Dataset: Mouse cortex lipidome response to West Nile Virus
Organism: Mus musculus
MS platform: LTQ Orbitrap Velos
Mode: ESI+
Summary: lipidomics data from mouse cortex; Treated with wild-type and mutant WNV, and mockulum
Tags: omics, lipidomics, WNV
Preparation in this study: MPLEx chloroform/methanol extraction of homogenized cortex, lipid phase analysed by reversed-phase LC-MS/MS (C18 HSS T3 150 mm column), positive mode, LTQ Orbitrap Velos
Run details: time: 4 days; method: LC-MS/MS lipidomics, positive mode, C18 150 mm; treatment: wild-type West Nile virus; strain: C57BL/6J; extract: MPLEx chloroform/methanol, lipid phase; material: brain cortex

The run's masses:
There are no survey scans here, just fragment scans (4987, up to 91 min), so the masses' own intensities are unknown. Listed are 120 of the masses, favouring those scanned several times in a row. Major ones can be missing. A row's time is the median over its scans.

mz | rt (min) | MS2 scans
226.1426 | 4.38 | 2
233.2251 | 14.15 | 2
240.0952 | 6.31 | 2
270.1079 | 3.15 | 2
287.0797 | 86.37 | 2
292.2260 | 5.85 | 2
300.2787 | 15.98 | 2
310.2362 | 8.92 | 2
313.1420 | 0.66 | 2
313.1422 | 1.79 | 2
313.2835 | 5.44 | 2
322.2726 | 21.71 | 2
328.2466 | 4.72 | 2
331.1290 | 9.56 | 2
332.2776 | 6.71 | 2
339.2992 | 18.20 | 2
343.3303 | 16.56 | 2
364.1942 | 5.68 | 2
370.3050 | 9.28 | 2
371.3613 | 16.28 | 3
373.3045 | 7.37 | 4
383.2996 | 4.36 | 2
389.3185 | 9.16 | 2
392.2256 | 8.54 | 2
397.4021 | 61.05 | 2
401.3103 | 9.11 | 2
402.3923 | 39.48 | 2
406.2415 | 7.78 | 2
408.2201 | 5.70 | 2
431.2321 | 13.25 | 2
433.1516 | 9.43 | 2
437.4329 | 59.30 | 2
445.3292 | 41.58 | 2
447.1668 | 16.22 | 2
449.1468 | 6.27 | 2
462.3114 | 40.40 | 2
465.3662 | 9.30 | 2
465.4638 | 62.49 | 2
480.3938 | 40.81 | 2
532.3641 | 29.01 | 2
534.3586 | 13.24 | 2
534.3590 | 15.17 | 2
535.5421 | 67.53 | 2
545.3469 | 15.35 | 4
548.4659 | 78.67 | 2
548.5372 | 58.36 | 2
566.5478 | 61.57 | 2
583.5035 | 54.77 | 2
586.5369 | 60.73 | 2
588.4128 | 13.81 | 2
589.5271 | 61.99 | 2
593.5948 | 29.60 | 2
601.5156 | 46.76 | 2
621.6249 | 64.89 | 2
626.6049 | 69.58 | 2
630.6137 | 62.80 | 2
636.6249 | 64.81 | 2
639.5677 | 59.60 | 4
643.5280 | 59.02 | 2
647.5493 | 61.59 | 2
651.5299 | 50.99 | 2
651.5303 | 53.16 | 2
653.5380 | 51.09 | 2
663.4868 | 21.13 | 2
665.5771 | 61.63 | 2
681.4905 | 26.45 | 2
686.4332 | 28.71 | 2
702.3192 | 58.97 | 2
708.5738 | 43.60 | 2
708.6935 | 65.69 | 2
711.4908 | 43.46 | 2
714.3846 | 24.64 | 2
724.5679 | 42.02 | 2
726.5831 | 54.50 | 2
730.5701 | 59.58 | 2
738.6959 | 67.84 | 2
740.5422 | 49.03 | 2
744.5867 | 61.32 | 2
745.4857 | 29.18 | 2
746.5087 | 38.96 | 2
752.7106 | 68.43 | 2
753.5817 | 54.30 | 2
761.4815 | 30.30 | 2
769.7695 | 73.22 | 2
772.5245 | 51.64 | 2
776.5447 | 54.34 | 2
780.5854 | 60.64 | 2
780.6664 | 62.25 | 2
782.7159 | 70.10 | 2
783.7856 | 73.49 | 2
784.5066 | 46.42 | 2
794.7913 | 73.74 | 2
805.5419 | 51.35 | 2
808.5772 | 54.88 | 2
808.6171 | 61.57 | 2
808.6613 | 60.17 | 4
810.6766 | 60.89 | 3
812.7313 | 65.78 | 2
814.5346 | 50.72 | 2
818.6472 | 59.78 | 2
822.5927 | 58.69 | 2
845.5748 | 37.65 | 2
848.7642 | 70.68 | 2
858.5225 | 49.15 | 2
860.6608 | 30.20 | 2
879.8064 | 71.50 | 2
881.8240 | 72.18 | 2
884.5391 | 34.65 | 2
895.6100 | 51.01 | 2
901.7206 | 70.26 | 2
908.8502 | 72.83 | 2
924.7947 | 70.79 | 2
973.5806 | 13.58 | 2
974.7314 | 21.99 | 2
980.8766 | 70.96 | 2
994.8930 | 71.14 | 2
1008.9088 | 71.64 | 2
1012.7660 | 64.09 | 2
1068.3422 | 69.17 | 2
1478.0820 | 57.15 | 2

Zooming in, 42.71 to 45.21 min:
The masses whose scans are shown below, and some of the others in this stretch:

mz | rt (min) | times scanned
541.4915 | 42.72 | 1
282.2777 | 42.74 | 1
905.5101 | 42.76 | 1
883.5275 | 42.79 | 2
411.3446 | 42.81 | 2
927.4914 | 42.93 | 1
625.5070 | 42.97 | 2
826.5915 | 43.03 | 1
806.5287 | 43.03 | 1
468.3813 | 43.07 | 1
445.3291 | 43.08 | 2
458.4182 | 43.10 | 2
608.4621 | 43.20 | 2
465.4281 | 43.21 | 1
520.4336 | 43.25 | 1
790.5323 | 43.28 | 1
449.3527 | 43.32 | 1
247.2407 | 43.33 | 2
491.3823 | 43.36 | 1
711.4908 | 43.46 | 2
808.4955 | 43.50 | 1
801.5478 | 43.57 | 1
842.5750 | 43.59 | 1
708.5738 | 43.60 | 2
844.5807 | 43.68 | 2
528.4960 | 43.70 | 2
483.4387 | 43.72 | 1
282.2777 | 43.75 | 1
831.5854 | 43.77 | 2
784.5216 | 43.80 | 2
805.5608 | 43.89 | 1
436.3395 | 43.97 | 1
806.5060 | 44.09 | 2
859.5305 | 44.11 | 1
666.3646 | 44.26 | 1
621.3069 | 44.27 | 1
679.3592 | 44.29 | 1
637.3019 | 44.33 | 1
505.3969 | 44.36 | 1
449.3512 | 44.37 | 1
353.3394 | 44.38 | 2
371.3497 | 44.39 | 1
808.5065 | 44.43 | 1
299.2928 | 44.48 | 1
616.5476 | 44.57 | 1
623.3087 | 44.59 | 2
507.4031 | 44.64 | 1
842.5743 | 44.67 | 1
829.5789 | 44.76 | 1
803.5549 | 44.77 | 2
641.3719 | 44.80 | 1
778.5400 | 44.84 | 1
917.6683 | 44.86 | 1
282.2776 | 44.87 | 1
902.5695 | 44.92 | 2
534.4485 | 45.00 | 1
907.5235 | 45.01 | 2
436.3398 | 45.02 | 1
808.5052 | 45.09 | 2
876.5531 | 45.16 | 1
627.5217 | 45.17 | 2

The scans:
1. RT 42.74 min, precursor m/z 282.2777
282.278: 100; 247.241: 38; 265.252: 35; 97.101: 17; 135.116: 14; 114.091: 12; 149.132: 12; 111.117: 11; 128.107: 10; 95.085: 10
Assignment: A weak lead: FA 18:1 amide, C18H35NO, [M+H]+. Confidence 0.50.
Annotated peaks: m/z 95.085 C7H11+ (loss of C11H25NO) | m/z 97.101 C7H13+ (loss of C11H23NO) | m/z 111.117 C8H15+ (loss of C10H21NO) | m/z 114.091 C6H12NO+ (loss of C12H24) | m/z 128.107 C7H14NO+ (loss of C11H22) | m/z 135.116 C10H15+ | m/z 149.132 C11H17+ | m/z 247.241 C18H31+ (loss of H2O + NH3) | m/z 265.252 C18H33O+ (loss of NH3) | m/z 282.278 C18H36NO+ precursor

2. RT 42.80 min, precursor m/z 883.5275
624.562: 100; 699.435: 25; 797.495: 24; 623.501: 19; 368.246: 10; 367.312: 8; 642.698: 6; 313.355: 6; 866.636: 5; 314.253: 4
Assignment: A weak lead: PI 38:6, C47H79O13P, [M+H]+. Confidence 0.52.
Annotated peaks: m/z 368.246 C21H37O3P+• | m/z 624.562 C46H72+• | m/z 797.495 C43H74O11P+ (loss of C4H6O2)

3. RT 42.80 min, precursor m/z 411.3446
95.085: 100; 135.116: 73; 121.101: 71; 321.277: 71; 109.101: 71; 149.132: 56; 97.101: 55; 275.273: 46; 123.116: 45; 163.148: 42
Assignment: Best ion formula, uncertain: C25H47O4+. Confidence 0.74.
Annotated peaks: m/z 95.085 C7H11+ | m/z 97.101 C7H13+ | m/z 109.101 C8H13+ | m/z 121.101 C9H13+ | m/z 123.116 C9H15+ | m/z 135.116 C10H15+ | m/z 149.132 C11H17+ | m/z 163.148 C12H19+ | m/z 275.273 C20H35+ (loss of C5H12O4) | m/z 321.277 C21H37O2+ (loss of C4H10O2)

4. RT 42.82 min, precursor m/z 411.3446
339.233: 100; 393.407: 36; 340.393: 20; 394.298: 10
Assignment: Best ion formula, uncertain: C25H47O4+. A better scan would help confirm this. Much of the strong signal is not assigned to this ion.

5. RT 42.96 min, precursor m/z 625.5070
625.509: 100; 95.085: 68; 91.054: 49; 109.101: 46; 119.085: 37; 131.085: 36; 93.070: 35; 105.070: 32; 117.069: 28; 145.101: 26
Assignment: By mass alone: 145.101 C11H13+, 131.085 C10H11+, 119.085 C9H11+, 117.069 C9H9+, 109.101 C8H13+, 105.070 C8H9+, 95.085 C7H11+, 93.070 C7H9+, 91.054 C7H7+.

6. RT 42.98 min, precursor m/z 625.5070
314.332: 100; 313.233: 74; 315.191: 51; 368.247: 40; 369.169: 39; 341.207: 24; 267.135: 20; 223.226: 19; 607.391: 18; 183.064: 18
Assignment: Best ion formula, uncertain: C41H67O4+. What was isolated is the M+2 isotope of that ion.

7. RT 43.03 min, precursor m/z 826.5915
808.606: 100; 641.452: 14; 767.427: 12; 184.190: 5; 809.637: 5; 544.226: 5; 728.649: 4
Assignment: Composition C46H85NO9P+; not identified further. A better scan would help confirm this. Much of the strong signal is not assigned to this ion.

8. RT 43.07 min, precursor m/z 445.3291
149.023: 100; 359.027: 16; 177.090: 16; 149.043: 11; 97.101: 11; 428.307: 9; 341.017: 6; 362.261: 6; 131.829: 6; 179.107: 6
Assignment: Candidate ion formulas, none certain: C28H45O4+ 0.55. Top candidate: [M+H]+ of C28H44O4. Under C28H45O4+: assigned product ions: 179.107 C11H15O2+, 177.090 C11H13O2+, 149.023 C8H5O3+, 97.101 C7H13+.

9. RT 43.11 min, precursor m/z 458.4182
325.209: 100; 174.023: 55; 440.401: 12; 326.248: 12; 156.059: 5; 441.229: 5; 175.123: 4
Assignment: Composition C27H56NO4+; not identified further. A better scan would help confirm this. Much of the strong signal is not assigned to this ion.

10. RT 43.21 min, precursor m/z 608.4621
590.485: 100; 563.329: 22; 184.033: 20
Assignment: Best ion formula, uncertain: C32H67NO7P+. A better scan would help confirm this. Much of the strong signal is not assigned to this ion.

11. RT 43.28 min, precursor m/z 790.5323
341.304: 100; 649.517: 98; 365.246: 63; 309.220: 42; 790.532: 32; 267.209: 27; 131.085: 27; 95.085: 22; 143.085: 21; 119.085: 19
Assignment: Best ion formula, uncertain: C45H77NO8P+. Confidence 0.86.
Annotated peaks: m/z 95.085 C7H11+ | m/z 119.085 C9H11+ | m/z 131.085 C10H11+ | m/z 143.085 C11H11+ | m/z 267.209 C20H27+ | m/z 309.220 C22H29O+ | m/z 341.304 C21H41O3+ | m/z 365.246 C25H33O2+ | m/z 649.517 C43H69O4+ (loss of C2H8NO4P) | m/z 790.532 C45H77NO8P+ precursor

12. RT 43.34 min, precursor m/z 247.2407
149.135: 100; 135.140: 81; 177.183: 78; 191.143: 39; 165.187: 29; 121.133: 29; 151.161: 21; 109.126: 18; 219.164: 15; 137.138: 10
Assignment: Composition C18H31+; not identified further. A better scan would help confirm this. Much of the strong signal is not assigned to this ion.

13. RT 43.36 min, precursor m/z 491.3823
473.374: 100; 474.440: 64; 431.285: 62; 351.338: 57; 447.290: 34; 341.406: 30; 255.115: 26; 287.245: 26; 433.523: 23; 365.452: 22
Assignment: Best ion formula, uncertain: C29H51N2O4+.

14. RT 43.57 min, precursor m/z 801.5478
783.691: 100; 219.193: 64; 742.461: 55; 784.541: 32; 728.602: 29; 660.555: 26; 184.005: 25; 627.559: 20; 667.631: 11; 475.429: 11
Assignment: Best ion formula, uncertain: C48H73N4O6+. This ion alone may not settle the call.

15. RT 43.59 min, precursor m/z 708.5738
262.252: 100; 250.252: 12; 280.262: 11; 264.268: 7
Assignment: Probably HexCer 36:2;O2, C42H79NO8, as [M+H-H2O]+. Confidence 0.76.
Annotated peaks: m/z 250.252 C17H32N+ | m/z 262.252 C18H32N+ | m/z 264.268 C18H34N+ | m/z 280.262 C18H34NO+

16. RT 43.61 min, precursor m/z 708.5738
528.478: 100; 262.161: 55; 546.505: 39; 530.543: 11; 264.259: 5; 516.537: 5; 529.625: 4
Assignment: A weak lead: HexCer 36:2;O2, C42H79NO8, [M+H-H2O]+. Confidence 0.50.
Annotated peaks: m/z 528.478 C35H62NO2+ (loss of C7H16O5) | m/z 546.505 C32H68NO5+ (loss of C10H10O2)

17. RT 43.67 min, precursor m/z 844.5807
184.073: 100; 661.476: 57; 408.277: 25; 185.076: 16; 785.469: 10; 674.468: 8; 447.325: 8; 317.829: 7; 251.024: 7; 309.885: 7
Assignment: Best ion formula, uncertain: C49H83NO8P+. Confidence 0.81.
Annotated peaks: m/z 184.073 C5H15NO4P+ | m/z 408.277 C24H41O3P+• | m/z 447.325 C31H43O2+ | m/z 661.476 C36H70O8P+ (loss of C13H13N)

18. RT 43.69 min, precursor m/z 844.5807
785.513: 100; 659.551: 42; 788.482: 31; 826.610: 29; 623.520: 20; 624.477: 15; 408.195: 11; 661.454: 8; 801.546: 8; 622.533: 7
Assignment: Best ion formula, uncertain: C49H83NO8P+. A better scan would help confirm this.

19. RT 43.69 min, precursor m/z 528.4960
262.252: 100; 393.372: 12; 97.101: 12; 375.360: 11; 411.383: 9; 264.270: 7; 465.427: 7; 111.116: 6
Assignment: Best ion formula, uncertain: C32H66NO4+. Confidence 0.50.
Annotated peaks: m/z 97.101 C7H13+ | m/z 111.116 C8H15+ | m/z 262.252 C18H32N+ | m/z 411.383 C26H51O3+ (loss of C6H15NO) | m/z 465.427 C30H57O3+

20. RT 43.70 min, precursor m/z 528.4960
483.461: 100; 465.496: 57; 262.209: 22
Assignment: Composition C32H66NO4+; not identified further. A better scan would help confirm this.

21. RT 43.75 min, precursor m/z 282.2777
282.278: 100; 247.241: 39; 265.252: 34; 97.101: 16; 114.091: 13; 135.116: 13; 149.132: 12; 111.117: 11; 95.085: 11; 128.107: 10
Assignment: A weak lead: FA 18:1 amide, C18H35NO, [M+H]+. Confidence 0.53.
Annotated peaks: m/z 95.085 C7H11+ (loss of C11H25NO) | m/z 97.101 C7H13+ (loss of C11H23NO) | m/z 111.117 C8H15+ (loss of C10H21NO) | m/z 114.091 C6H12NO+ (loss of C12H24) | m/z 128.107 C7H14NO+ (loss of C11H22) | m/z 135.116 C10H15+ | m/z 149.132 C11H17+ | m/z 247.241 C18H31+ (loss of H2O + NH3) | m/z 265.252 C18H33O+ (loss of NH3) | m/z 282.278 C18H36NO+ precursor

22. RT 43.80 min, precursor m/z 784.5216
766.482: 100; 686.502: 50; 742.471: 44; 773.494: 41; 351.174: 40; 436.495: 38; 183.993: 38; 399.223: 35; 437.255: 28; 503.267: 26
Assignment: Best ion formula, uncertain: C48H70N3O6+. This ion alone may not settle the call.

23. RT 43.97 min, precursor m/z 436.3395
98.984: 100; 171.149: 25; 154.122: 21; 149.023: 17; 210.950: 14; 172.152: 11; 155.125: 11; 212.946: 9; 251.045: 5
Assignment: Composition C26H46NO4+; not identified further. A better scan would help confirm this. Much of the strong signal is not assigned to this ion.

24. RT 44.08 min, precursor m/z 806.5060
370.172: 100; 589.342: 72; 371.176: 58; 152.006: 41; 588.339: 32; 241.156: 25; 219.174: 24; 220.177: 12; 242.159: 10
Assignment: Likely formula C48H69N3O6 ([M+Na]+, ion C48H69N3NaO6+). Confidence 0.76.
Annotated peaks: m/z 152.006 C3H3N3NaO3+ | m/z 219.174 C15H23O+ | m/z 241.156 C15H22NaO+ | m/z 370.172 C18H25N3NaO4+

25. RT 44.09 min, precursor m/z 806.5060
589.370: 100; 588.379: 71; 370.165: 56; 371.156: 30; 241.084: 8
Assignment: Likely formula C48H69N3O6 ([M+Na]+, ion C48H69N3NaO6+). Confidence 0.75. Class: Benzene and substituted derivatives. A better scan would help confirm this.
Annotated peaks: m/z 370.165 C21H24NO5+ | m/z 371.156 C18H24N2NaO5+ | m/z 589.370 C35H52NNaO5+•

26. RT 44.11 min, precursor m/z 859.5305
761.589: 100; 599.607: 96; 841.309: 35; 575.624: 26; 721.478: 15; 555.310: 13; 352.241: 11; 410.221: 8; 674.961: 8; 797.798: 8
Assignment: Best ion formula, uncertain: C45H80O13P+. A better scan would help confirm this.

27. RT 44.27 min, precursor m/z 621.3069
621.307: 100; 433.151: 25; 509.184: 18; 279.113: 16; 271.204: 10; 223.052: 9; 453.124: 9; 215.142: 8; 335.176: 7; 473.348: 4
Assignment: Best ion formula, uncertain: C33H51O7P2+. Confidence 0.53.
Candidates for C33H50O7P2 [M+H]+, with the chance of each: CC(C)(C)c1ccc(OP2OCC3(CO2)COP(=O)(Oc2ccc(C(C)(C)C)cc2C(C)(C)C)OC3)c(C(C)(C)C)c1: 0.07 | CC(C)(C)c1ccc(OP2OCC3(CO2)COP(Oc2c(O)cc(C(C)(C)C)cc2C(C)(C)C)OC3)c(C(C)(C)C)c1 (in silico): 0.06 | none of these: 0.87
Annotated peaks: m/z 215.142 C15H19O+ | m/z 223.052 C11H12O3P+ | m/z 271.204 C19H27O+ | m/z 279.113 C15H20O3P+ | m/z 335.176 C19H28O3P+ | m/z 433.151 C19H31O7P2+ (loss of C14H20) | m/z 453.124 C21H27O7P2+ (loss of C12H24) | m/z 509.184 C25H35O7P2+ (loss of C8H16) | m/z 621.307 C33H51O7P2+ precursor

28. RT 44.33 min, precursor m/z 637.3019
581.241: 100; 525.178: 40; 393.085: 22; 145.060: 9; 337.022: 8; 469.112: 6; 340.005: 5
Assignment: Mass differences fit C4H8 to 581.241. By mass alone: 145.060 C5H9N2O3+.

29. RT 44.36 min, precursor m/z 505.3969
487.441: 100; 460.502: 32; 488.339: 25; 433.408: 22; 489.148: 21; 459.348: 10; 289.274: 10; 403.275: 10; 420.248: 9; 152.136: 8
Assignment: Best ion formula, uncertain: C30H53N2O4+. A better scan would help confirm this.

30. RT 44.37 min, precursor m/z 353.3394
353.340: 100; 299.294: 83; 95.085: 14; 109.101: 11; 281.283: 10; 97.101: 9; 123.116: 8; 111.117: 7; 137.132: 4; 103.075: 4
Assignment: Best ion formula, uncertain: C23H45O2+. Confidence 0.88.
Annotated peaks: m/z 95.085 C7H11+ | m/z 97.101 C7H13+ | m/z 103.075 C5H11O2+ | m/z 109.101 C8H13+ | m/z 111.117 C8H15+ | m/z 123.116 C9H15+ | m/z 137.132 C10H17+ | m/z 281.283 C19H37O+ (loss of C4H8O) | m/z 299.294 C19H39O2+ (loss of C4H6) | m/z 353.340 C23H45O2+ precursor

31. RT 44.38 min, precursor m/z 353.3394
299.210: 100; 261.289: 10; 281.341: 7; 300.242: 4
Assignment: Best ion formula, uncertain: C23H45O2+. A better scan would help confirm this. Much of the strong signal is not assigned to this ion.

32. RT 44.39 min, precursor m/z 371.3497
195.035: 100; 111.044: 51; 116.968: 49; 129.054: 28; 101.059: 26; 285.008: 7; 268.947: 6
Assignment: Best ion formula, uncertain: C23H47O3+. This ion alone may not settle the call. Much of the strong signal is not assigned to this ion.

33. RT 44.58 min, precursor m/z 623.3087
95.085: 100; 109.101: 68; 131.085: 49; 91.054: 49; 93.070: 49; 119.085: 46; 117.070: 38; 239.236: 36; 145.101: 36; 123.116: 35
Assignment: Candidate ion formulas, none certain: C25H51O17+ 0.51. Top candidate: [M+H]+ of C25H50O17. Under C25H51O17+: fragment formulas: 239.236 C16H31O+, 145.101 C11H13+, 131.085 C10H11+, 123.116 C9H15+, 119.085 C9H11+, 117.070 C9H9+, 109.101 C8H13+, 95.085 C7H11+, 93.070 C7H9+, 91.054 C7H7+.

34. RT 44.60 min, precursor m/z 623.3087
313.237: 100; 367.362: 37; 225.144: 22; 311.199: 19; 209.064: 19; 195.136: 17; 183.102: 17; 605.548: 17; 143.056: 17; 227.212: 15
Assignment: Best ion formula, uncertain: C38H43N2O6+. Confidence 0.66.
Annotated peaks: m/z 183.102 C10H15O3+ | m/z 225.144 C8H21N2O5+ | m/z 311.199 C21H27O2+ | m/z 313.237 C18H33O4+

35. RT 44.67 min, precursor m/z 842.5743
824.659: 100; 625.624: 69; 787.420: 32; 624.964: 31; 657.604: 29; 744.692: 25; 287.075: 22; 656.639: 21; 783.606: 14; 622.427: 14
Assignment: Best ion formula, uncertain: C50H76N5O6+. This ion alone may not settle the call. Much of the strong signal is not assigned to this ion.

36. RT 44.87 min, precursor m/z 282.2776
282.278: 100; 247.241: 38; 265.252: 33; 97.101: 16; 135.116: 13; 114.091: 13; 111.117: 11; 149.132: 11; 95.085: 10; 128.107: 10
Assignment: A weak lead: FA 18:1 amide, C18H35NO, [M+H]+. Confidence 0.53.
Annotated peaks: m/z 95.085 C7H11+ (loss of C11H25NO) | m/z 97.101 C7H13+ (loss of C11H23NO) | m/z 111.117 C8H15+ (loss of C10H21NO) | m/z 114.091 C6H12NO+ (loss of C12H24) | m/z 128.107 C7H14NO+ (loss of C11H22) | m/z 135.116 C10H15+ | m/z 149.132 C11H17+ | m/z 247.241 C18H31+ (loss of H2O + NH3) | m/z 265.252 C18H33O+ (loss of NH3) | m/z 282.278 C18H36NO+ precursor

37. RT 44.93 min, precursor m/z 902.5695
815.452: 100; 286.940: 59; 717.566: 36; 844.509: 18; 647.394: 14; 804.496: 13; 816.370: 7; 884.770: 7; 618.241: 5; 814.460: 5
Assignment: Composition C47H85NO13P+; not identified further. This ion alone may not settle the call.

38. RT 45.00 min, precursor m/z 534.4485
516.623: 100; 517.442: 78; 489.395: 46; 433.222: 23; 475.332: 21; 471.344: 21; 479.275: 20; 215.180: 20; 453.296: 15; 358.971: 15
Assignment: Best ion formula, uncertain: C33H60NO4+.

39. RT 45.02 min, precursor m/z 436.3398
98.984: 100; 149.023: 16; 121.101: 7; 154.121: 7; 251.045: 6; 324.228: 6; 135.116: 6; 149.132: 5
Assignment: Best ion formula, uncertain: C26H46NO4+. A better scan would help confirm this. Much of the strong signal is not assigned to this ion.

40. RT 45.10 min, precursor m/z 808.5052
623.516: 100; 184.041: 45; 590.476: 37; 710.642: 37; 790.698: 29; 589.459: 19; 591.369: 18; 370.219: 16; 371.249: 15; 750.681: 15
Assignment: Likely formula C44H74NO10P ([M+H]+, ion C44H75NO10P+). Confidence 0.91. Class: Glycerophospholipids. A better scan would help confirm this.
Annotated peaks: m/z 590.476 C36H64NO5+ | m/z 591.369 C33H54NO6P+• | m/z 623.516 C38H72O4P+ (loss of C6H3NO6)

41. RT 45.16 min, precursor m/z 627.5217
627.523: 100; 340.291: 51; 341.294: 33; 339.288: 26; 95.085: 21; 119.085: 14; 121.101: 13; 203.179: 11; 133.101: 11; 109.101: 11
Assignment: By mass alone: 133.101 C10H13+, 121.101 C9H13+, 119.085 C9H11+, 109.101 C8H13+, 95.085 C7H11+.

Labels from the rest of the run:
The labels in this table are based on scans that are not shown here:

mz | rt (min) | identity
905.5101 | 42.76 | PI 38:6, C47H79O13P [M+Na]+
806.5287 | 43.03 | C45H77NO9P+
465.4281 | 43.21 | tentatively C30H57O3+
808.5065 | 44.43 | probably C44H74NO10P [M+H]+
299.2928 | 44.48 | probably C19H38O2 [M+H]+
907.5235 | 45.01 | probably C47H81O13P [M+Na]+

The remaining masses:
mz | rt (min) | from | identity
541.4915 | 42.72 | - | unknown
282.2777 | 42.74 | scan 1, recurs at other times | tentatively FA 18:1 amide, C18H35NO [M+H]+, usually a lab contaminant (perhaps background, or a peak's tail)
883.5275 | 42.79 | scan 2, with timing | probably [M+H]+ of the molecule that gives 905.5101 (PI 38:6)
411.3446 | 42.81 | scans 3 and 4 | tentatively C25H47O4+
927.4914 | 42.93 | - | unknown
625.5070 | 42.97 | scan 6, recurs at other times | perhaps an isotope peak of C41H67O4+ (perhaps background, or a peak's tail)
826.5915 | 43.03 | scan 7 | probably C46H85NO9P+ (the spectrum may be mixed)
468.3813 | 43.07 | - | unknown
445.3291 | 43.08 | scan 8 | unknown
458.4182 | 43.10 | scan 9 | probably C27H56NO4+ (the spectrum may be mixed)
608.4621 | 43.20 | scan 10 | tentatively C32H67NO7P+ (the spectrum may be mixed)
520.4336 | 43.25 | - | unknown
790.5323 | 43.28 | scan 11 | tentatively C45H77NO8P+
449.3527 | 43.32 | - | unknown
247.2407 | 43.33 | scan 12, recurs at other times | probably C18H31+ (the spectrum may be mixed) (perhaps background, or a peak's tail)
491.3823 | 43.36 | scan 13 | tentatively C29H51N2O4+
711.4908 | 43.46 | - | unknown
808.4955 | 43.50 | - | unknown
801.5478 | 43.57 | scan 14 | tentatively C48H73N4O6+
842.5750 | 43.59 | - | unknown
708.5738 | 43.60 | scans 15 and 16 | likely HexCer 36:2;O2, C42H79NO8 [M+H-H2O]+
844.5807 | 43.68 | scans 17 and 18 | tentatively C49H83NO8P+
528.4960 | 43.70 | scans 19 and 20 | tentatively C32H66NO4+
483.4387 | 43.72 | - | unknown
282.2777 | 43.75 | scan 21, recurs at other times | tentatively FA 18:1 amide, C18H35NO [M+H]+, usually a lab contaminant (perhaps background, or a peak's tail)
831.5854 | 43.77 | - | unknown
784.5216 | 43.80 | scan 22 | tentatively C48H70N3O6+
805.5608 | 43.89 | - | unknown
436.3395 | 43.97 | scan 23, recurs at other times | probably C26H46NO4+ (the spectrum may be mixed) (perhaps background, or a peak's tail)
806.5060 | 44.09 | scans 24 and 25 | probably C48H69N3O6 [M+Na]+
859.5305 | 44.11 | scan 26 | tentatively C45H80O13P+
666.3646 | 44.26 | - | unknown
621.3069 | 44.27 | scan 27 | tentatively C33H51O7P2+
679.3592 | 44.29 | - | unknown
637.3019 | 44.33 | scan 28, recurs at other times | unknown (perhaps background, or a peak's tail)
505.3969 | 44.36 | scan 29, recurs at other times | tentatively C30H53N2O4+ (perhaps background, or a peak's tail)
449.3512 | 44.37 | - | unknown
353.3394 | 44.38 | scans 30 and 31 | tentatively C23H45O2+
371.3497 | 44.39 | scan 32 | tentatively C23H47O3+ (the spectrum may be mixed)
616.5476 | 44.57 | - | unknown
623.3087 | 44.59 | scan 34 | tentatively C38H43N2O6+
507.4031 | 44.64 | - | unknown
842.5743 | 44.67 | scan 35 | tentatively C50H76N5O6+ (the spectrum may be mixed)
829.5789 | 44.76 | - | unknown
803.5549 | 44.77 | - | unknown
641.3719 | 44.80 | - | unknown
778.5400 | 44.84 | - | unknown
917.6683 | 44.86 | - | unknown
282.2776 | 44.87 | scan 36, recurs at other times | tentatively FA 18:1 amide, C18H35NO [M+H]+, usually a lab contaminant (perhaps background, or a peak's tail)
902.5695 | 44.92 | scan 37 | probably C47H85NO13P+
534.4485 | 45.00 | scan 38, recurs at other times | tentatively C33H60NO4+ (perhaps background, or a peak's tail)
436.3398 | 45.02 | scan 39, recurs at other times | tentatively C26H46NO4+ (the spectrum may be mixed) (perhaps background, or a peak's tail)
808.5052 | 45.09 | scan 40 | probably C44H74NO10P [M+H]+
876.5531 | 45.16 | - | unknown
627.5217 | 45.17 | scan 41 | unknown

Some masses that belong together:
- At 42.76 min, 2 masses probably come from one molecule, PI 38:6 (C47H79O13P): 905.5101 [M+Na]+ and 883.5275 [M+H]+.